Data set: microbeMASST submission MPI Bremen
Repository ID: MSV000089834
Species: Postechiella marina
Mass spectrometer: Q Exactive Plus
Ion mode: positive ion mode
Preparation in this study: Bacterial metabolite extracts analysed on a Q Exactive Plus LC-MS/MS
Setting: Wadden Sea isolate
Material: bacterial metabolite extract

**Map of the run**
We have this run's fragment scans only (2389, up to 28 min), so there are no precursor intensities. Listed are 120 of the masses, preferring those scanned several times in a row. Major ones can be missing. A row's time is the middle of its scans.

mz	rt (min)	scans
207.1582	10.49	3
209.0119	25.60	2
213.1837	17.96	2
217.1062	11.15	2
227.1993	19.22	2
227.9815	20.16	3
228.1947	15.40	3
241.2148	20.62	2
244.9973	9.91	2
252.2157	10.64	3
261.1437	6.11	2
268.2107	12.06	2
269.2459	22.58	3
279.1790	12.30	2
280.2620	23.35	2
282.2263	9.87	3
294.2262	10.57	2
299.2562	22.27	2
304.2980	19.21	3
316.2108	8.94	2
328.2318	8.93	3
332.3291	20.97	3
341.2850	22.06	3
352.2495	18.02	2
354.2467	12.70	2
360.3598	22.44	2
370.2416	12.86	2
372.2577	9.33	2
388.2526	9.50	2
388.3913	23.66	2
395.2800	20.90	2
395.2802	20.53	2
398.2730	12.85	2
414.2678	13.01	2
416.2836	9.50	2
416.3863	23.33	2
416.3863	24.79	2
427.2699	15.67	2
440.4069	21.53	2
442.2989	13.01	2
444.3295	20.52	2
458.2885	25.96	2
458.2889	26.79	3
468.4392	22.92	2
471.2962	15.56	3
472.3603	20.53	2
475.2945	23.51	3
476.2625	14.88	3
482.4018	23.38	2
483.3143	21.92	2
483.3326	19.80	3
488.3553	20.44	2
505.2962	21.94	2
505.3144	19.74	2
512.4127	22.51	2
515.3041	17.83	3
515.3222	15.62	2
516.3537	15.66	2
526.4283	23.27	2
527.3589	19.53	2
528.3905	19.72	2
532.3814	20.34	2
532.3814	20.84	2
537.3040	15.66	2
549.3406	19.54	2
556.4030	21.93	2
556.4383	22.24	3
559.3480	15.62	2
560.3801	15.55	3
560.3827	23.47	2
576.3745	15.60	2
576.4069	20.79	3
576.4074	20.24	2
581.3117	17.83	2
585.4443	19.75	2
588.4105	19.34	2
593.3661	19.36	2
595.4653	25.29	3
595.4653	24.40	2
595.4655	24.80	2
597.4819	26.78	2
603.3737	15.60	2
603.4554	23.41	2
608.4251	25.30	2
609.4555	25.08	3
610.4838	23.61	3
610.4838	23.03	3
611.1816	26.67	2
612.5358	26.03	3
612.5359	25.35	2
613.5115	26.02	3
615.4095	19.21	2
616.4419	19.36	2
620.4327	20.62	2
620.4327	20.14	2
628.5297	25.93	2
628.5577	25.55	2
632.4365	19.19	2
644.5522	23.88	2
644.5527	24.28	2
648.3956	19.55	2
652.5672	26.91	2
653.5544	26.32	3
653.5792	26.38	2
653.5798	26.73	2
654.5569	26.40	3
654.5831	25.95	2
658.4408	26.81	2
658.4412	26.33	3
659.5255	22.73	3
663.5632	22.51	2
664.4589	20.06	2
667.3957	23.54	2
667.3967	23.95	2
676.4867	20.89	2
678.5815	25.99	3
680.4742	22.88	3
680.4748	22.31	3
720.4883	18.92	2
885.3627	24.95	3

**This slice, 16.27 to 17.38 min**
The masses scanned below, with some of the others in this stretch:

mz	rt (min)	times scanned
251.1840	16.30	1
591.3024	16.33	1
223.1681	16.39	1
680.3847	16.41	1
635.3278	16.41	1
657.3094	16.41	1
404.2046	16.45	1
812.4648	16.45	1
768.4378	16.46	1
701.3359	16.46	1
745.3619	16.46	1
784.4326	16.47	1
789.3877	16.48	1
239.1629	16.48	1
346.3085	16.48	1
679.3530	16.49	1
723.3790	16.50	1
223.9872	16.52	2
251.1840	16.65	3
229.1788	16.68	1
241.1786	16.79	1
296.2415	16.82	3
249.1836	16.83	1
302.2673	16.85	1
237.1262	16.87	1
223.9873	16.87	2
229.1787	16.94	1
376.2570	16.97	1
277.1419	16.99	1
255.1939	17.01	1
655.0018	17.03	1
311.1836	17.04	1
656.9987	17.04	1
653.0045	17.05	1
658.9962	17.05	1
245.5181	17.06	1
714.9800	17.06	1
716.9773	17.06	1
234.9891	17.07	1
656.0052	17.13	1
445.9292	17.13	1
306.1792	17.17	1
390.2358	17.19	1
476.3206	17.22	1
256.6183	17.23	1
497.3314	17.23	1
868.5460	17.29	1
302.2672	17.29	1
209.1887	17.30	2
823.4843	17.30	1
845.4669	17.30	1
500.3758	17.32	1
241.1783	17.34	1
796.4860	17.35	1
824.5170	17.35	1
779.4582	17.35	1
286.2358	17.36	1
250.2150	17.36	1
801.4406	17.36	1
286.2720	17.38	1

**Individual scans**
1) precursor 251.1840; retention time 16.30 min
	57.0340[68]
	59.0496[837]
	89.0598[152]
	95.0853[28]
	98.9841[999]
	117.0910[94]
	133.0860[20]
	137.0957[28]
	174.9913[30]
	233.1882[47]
Composition C12H27O5+; not identified further. Much of the strong signal is not assigned to this ion.

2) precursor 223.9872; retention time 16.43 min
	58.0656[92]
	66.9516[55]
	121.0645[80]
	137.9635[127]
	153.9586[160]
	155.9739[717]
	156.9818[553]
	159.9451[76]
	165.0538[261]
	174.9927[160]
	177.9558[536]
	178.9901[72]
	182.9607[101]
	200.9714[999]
Reads as inorganic or metal-containing ion.

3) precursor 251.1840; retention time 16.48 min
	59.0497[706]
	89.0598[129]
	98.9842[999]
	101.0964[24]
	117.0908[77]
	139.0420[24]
Composition C12H27O5+; not identified further. Much of the strong signal is not assigned to this ion.

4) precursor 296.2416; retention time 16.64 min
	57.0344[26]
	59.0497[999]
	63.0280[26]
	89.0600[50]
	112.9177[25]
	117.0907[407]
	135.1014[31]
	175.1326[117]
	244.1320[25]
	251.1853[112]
Ion C14H34NO5+, likely [M+NH4]+ of C14H30O5; structure open.
Ranked candidates for C14H30O5 [M+NH4]+: 27% CCOCC(C)OCC(C)OCC(C)OCC(C)O; 8% 2-[2-[2-(2-ethoxypropoxy)propoxy]propoxy]propan-1-ol, CCOC(C)COC(C)COC(C)COC(C)CO; 3% CCOCCCOCCCOCCCOCCCO (in silico); 62% other
Peak assignments: m/z 59.0497 C3H7O+; m/z 89.0600 C4H9O2+; m/z 117.0907 C6H13O2+; m/z 251.1853 C12H27O5+ (loss of C2H7N)

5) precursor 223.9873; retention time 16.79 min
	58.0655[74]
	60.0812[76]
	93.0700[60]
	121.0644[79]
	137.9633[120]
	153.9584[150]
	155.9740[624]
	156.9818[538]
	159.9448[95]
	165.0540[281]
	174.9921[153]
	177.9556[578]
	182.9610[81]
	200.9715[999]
Reads as inorganic or metal-containing ion.

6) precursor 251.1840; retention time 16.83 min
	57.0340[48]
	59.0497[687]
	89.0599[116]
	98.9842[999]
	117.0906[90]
Composition C12H27O5+; not identified further. Much of the strong signal is not assigned to this ion.

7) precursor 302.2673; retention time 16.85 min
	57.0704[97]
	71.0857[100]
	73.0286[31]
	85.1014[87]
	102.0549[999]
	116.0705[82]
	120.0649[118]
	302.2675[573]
[M+H]+ of C17H35NO3; a weak lead is CCCCCCCCCCCCCNC(C(=O)O)C(C)O or something close to it. Class: Carboxylic acids and derivatives.
Peak assignments: m/z 57.0704 C4H9+; m/z 71.0857 C5H11+; m/z 85.1014 C6H13+; m/z 102.0549 C4H8NO2+; m/z 116.0705 C5H10NO2+; m/z 120.0649 C4H10NO3+; m/z 302.2675 precursor

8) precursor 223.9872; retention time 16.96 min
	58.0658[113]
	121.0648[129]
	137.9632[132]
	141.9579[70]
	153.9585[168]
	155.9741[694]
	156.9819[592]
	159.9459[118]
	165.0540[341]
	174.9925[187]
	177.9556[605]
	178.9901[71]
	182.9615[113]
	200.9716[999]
Reads as inorganic or metal-containing ion.

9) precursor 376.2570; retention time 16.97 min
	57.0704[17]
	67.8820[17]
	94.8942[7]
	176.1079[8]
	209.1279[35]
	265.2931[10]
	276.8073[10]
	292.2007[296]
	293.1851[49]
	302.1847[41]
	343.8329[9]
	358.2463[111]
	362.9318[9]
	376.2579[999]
[M+H]+ of C21H33N3O3; best candidate, uncertain: CC(C)(C)C(=O)Nc1cc(NC(=O)C(C)(C)C)cc(NC(=O)C(C)(C)C)c1. Class: Benzene and substituted derivatives.
Ranked candidates for C21H33N3O3 [M+H]+: 65% CC(C)(C)C(=O)Nc1cc(NC(=O)C(C)(C)C)cc(NC(=O)C(C)(C)C)c1; 4% CC(C)CC(=O)Nc1cc(NC(=O)C(C)(C)C)cc(NC(=O)C(C)(C)C)c1; 31% other
Peak assignments: m/z 57.0704 C4H9+; m/z 209.1279 C11H17N2O2+; m/z 292.2007 C16H26N3O2+ (loss of C5H8O); m/z 293.1851 C16H25N2O3+ (loss of C5H9N); m/z 302.1847 C17H24N3O2+ (loss of C4H10O); m/z 358.2463 C21H32N3O2+ (loss of H2O); m/z 376.2579 precursor

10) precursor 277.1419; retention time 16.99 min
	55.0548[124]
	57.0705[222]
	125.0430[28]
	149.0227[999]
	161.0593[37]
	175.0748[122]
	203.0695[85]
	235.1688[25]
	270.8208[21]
Ion C16H21O4+, likely [M+H]+ of C16H20O4; structure open. Class: Benzene and substituted derivatives.
Ranked candidates for C16H20O4 [M+H]+: 9% Phthalic acid, isobutyl 2-methylallyl ester, C=C(C)COC(=O)c1ccccc1C(=O)OCC(C)C; 4% C=C(C)COC(=O)c1ccccc1C(=O)OCCCC (in silico); 87% other
Peak assignments: m/z 55.0548 C4H7+; m/z 57.0705 C4H9+; m/z 149.0227 C8H5O3+; m/z 175.0748 C11H11O2+; m/z 203.0695 C12H11O3+ (loss of C4H10O)

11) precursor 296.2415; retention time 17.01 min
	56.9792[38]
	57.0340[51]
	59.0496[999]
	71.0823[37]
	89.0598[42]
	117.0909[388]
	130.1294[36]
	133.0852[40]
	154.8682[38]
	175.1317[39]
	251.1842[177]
Ion C14H34NO5+, likely [M+NH4]+ of C14H30O5; structure open.
Ranked candidates for C14H30O5 [M+NH4]+: 27% CCOCC(C)OCC(C)OCC(C)OCC(C)O; 8% 2-[2-[2-(2-ethoxypropoxy)propoxy]propoxy]propan-1-ol, CCOC(C)COC(C)COC(C)COC(C)CO; 3% CCOCCCOCCCOCCCOCCCO (in silico); 62% other
Peak assignments: m/z 57.0340 C3H5O+; m/z 59.0496 C3H7O+; m/z 89.0598 C4H9O2+; m/z 117.0909 C6H13O2+; m/z 133.0852 C6H13O3+; m/z 251.1842 C12H27O5+ (loss of C2H7N)

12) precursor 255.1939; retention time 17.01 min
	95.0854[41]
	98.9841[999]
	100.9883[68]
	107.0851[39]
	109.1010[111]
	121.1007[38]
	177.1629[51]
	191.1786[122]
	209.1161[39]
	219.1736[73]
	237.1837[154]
Ion C15H27O3+, likely [M+H]+ of C15H26O3; structure open. Much of the strong signal is not assigned to this ion.

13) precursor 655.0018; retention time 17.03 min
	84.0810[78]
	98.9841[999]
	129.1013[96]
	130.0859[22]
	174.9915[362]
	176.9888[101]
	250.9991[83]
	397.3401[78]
Best ion formula, uncertain: C18H37Cl6O8P2+. The selected precursor is its M+2 isotope peak.

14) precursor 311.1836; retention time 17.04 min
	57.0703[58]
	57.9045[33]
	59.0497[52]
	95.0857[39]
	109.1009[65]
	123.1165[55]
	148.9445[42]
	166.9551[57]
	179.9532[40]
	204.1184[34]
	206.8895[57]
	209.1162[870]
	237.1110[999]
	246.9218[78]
Best ion formula, uncertain: C17H27O5+.
Peak assignments: m/z 57.0703 C4H9+; m/z 59.0497 C3H7O+; m/z 109.1009 C8H13+; m/z 123.1165 C9H15+; m/z 209.1162 C12H17O3+; m/z 237.1110 C13H17O4+ (loss of C4H10O)

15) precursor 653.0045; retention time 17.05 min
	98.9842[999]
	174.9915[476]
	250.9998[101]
Best ion formula, uncertain: C18H37Cl6O8P2+. Class: Organic phosphoric acids and derivatives.
Ranked candidates for C9H18Cl3O4P [2M+H]+: 12% Tris(1-chloro-2-propyl)phosphate, CC(CCl)OP(=O)(OC(C)CCl)OC(C)CCl; 8% Tris(3-chloropropyl) phosphate, O=P(OCCCCl)(OCCCCl)OCCCCl; 8% Tris(2-chloropropyl) phosphate, CC(Cl)COP(=O)(OCC(C)Cl)OCC(C)Cl; 4% bis(1-chloropropan-2-yl) 2-chloropropyl phosphate, CC(Cl)COP(=O)(OC(C)CCl)OC(C)CCl; 68% other

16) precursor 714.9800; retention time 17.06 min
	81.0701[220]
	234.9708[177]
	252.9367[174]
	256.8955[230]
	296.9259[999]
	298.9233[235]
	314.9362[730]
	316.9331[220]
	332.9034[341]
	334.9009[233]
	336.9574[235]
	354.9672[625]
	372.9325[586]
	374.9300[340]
Fragments with one fitting formula: 81.0701 C6H9+.

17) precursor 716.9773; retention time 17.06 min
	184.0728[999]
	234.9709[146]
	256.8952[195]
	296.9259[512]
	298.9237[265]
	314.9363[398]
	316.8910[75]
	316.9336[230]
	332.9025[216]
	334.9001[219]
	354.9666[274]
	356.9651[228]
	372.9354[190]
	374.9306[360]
Not annotated.

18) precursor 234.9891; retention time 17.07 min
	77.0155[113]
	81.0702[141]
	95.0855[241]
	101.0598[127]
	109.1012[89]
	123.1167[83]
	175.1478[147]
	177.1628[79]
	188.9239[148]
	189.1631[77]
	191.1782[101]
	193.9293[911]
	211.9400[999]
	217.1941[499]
No annotation.

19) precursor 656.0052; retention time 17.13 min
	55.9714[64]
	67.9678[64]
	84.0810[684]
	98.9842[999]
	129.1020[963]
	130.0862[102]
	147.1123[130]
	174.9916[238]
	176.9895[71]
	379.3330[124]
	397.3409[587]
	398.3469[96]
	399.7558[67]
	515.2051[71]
Fragments with one fitting formula: 147.1123 C6H15N2O2+, 130.0862 C6H12NO2+, 84.0810 C5H10N+. Often a marker: 84.0810 (lysine or pipecolate immonium); isomers are possible.

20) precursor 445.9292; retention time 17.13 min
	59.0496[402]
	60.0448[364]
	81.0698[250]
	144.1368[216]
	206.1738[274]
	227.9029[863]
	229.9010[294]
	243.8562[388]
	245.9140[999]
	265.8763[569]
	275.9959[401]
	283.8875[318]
Fragments with one fitting formula: 81.0698 C6H9+, 60.0448 C2H6NO+, 59.0496 C3H7O+.

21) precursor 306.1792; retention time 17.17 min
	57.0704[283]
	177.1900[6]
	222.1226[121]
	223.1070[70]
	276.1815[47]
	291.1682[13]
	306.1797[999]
Ranked ion formulas (unconfirmed): C16H24N3O3+ 0.86. The first would be C16H23N3O3 as [M+H]+. If C16H24N3O3+: fragments: 223.1070 C11H15N2O3+, 222.1226 C11H16N3O2+, 57.0704 C4H9+.

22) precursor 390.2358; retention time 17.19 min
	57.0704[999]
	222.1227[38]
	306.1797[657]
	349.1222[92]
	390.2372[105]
Ranked ion formulas (unconfirmed): C21H32N3O4+ 0.14. Fragments with one fitting formula: 57.0704 C4H9+.

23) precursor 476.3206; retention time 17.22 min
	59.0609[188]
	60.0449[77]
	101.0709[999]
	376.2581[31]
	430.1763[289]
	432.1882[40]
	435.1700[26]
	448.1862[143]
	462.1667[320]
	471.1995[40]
Fragments with one fitting formula: 101.0709 C4H9N2O+, 60.0449 C2H6NO+, 59.0609 C2H7N2+.

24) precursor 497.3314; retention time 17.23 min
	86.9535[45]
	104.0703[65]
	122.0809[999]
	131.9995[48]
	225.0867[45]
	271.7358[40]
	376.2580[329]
Ranked ion formulas (unconfirmed): C23H50N2O7P+ 0.14. Fragments with one fitting formula: 122.0809 C4H12NO3+, 104.0703 C4H10NO2+.

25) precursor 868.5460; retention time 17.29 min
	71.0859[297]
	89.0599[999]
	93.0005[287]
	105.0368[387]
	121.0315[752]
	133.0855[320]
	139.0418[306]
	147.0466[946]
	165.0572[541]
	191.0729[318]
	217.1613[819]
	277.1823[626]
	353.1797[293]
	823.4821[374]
Fragments with one fitting formula: 89.0599 C4H9O2+, 71.0859 C5H11+. Often a marker: 89.0599 (polyethylene glycol unit); isomers are possible.

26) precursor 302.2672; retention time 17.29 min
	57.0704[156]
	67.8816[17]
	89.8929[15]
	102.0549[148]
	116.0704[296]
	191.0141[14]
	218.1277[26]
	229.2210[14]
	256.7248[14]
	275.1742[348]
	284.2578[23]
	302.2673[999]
Composition C17H36NO3+; not identified further.
Peak assignments: m/z 57.0704 C4H9+; m/z 102.0549 C4H8NO2+; m/z 116.0704 C5H10NO2+; m/z 284.2578 C17H34NO2+ (loss of H2O); m/z 302.2673 precursor

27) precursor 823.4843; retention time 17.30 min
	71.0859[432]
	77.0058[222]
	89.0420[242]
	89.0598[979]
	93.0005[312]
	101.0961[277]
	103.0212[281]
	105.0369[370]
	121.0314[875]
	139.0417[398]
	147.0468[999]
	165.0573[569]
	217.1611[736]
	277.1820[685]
Fragments with one fitting formula: 101.0961 C6H13O+, 89.0598 C4H9O2+, 71.0859 C5H11+. Often a marker: 89.0598 (polyethylene glycol unit); isomers are possible.

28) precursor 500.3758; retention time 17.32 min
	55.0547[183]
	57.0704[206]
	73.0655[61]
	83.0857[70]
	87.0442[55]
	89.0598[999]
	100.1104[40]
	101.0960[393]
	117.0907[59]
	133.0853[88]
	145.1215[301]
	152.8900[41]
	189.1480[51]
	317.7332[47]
[M+NH4]+ of C24H50O9, probably CCCCOCCOCCOCCOCCOCCOCCOCCOCCOCCCC. Class: Organooxygen compounds.
Ranked candidates for C24H50O9 [M+NH4]+: 72% CCCCOCCOCCOCCOCCOCCOCCOCCOCCOCCCC; 28% other
Peak assignments: m/z 55.0547 C4H7+; m/z 57.0704 C4H9+ (*CCCC); m/z 73.0655 C4H9O+ (*OCCCC); m/z 83.0857 C6H11+; m/z 87.0442 C4H7O2+; m/z 89.0598 C4H9O2+; m/z 101.0960 C6H13O+ (*CCOCCCC); m/z 117.0907 C6H13O2+ (*OCCOCCCC); m/z 133.0853 C6H13O3+; m/z 145.1215 C8H17O2+ (*CCOCCOCCCC); m/z 189.1480 C10H21O3+ (*CCOCCOCCOCCCC)

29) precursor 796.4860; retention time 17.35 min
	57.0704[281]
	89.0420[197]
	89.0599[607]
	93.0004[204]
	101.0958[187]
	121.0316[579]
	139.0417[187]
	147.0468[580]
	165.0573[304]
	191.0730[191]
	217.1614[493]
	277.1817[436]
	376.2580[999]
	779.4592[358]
Losses from the precursor: NH3 to 779.4592. Fragments with one fitting formula: 89.0599 C4H9O2+, 57.0704 C4H9+. Often a marker: 89.0599 (polyethylene glycol unit); isomers are possible.

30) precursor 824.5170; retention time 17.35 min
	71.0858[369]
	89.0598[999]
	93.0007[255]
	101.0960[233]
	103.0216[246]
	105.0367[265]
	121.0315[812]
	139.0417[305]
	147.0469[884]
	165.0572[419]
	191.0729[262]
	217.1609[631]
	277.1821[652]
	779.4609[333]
Losses from the precursor: C2H7N to 779.4609. Fragments with one fitting formula: 89.0598 C4H9O2+, 71.0858 C5H11+. Often a marker: 89.0598 (polyethylene glycol unit); isomers are possible.

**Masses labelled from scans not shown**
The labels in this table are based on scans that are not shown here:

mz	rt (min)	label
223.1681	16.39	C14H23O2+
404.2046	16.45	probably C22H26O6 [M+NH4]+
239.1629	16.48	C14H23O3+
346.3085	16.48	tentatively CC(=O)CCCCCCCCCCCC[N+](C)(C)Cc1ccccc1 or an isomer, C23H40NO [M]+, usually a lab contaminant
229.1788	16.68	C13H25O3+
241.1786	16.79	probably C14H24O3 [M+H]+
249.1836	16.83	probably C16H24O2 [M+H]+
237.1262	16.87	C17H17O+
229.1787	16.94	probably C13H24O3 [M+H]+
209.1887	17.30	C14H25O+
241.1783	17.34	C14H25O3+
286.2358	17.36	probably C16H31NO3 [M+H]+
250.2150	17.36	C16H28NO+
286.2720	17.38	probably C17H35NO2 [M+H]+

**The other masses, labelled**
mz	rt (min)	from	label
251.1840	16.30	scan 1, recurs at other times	probably C12H27O5+ (the spectrum may be mixed) (perhaps background, or a peak's tail)
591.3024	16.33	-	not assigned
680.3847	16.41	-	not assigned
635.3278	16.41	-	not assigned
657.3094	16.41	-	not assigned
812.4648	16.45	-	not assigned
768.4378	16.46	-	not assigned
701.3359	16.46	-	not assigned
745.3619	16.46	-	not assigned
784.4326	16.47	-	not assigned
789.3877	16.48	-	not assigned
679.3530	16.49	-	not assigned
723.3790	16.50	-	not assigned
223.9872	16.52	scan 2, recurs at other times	probably an inorganic or metal-containing ion (perhaps background, or a peak's tail)
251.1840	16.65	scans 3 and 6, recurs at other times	probably C12H27O5+ (the spectrum may be mixed) (perhaps background, or a peak's tail)
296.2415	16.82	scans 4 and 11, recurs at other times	probably C14H30O5 [M+NH4]+ (perhaps background, or a peak's tail)
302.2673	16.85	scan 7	tentatively CCCCCCCCCCCCCNC(C(=O)O)C(C)O or an isomer, C17H35NO3 [M+H]+
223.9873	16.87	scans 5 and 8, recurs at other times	probably an inorganic or metal-containing ion (perhaps background, or a peak's tail)
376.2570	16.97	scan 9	tentatively CC(C)(C)C(=O)Nc1cc(NC(=O)C(C)(C)C)cc(NC(=O)C(C)(C)C)c1, C21H33N3O3 [M+H]+, usually a lab contaminant
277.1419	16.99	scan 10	probably C16H20O4 [M+H]+
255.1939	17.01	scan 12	probably C15H26O3 [M+H]+ (the spectrum may be mixed)
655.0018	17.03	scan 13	perhaps an isotope peak of C18H37Cl6O8P2+
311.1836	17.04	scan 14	tentatively C17H27O5+
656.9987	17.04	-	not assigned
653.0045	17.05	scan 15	tentatively C18H37Cl6O8P2+
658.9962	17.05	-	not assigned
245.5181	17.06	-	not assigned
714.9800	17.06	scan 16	not assigned
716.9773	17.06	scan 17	not assigned
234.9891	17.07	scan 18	not assigned
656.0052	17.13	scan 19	not assigned
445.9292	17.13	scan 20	not assigned
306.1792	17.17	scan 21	not assigned
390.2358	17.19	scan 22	not assigned
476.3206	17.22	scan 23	not assigned
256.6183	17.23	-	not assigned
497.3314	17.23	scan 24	not assigned
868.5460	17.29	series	probably a PEG-type polymer or detergent, in a series 44.026 Da apart in neutral mass
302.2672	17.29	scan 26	C17H36NO3+
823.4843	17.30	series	probably a PEG-type polymer or detergent, in a series 44.026 Da apart in neutral mass
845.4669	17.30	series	probably a PEG-type polymer or detergent, in a series 44.026 Da apart in neutral mass
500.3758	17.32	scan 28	likely CCCCOCCOCCOCCOCCOCCOCCOCCOCCOCCCC, C24H50O9 [M+NH4]+, usually a lab contaminant
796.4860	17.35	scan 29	not assigned
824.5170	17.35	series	probably a PEG-type polymer or detergent, in a series 44.026 Da apart in neutral mass
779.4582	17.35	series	probably a PEG-type polymer or detergent, in a series 44.026 Da apart in neutral mass
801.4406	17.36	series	probably a PEG-type polymer or detergent, in a series 44.026 Da apart in neutral mass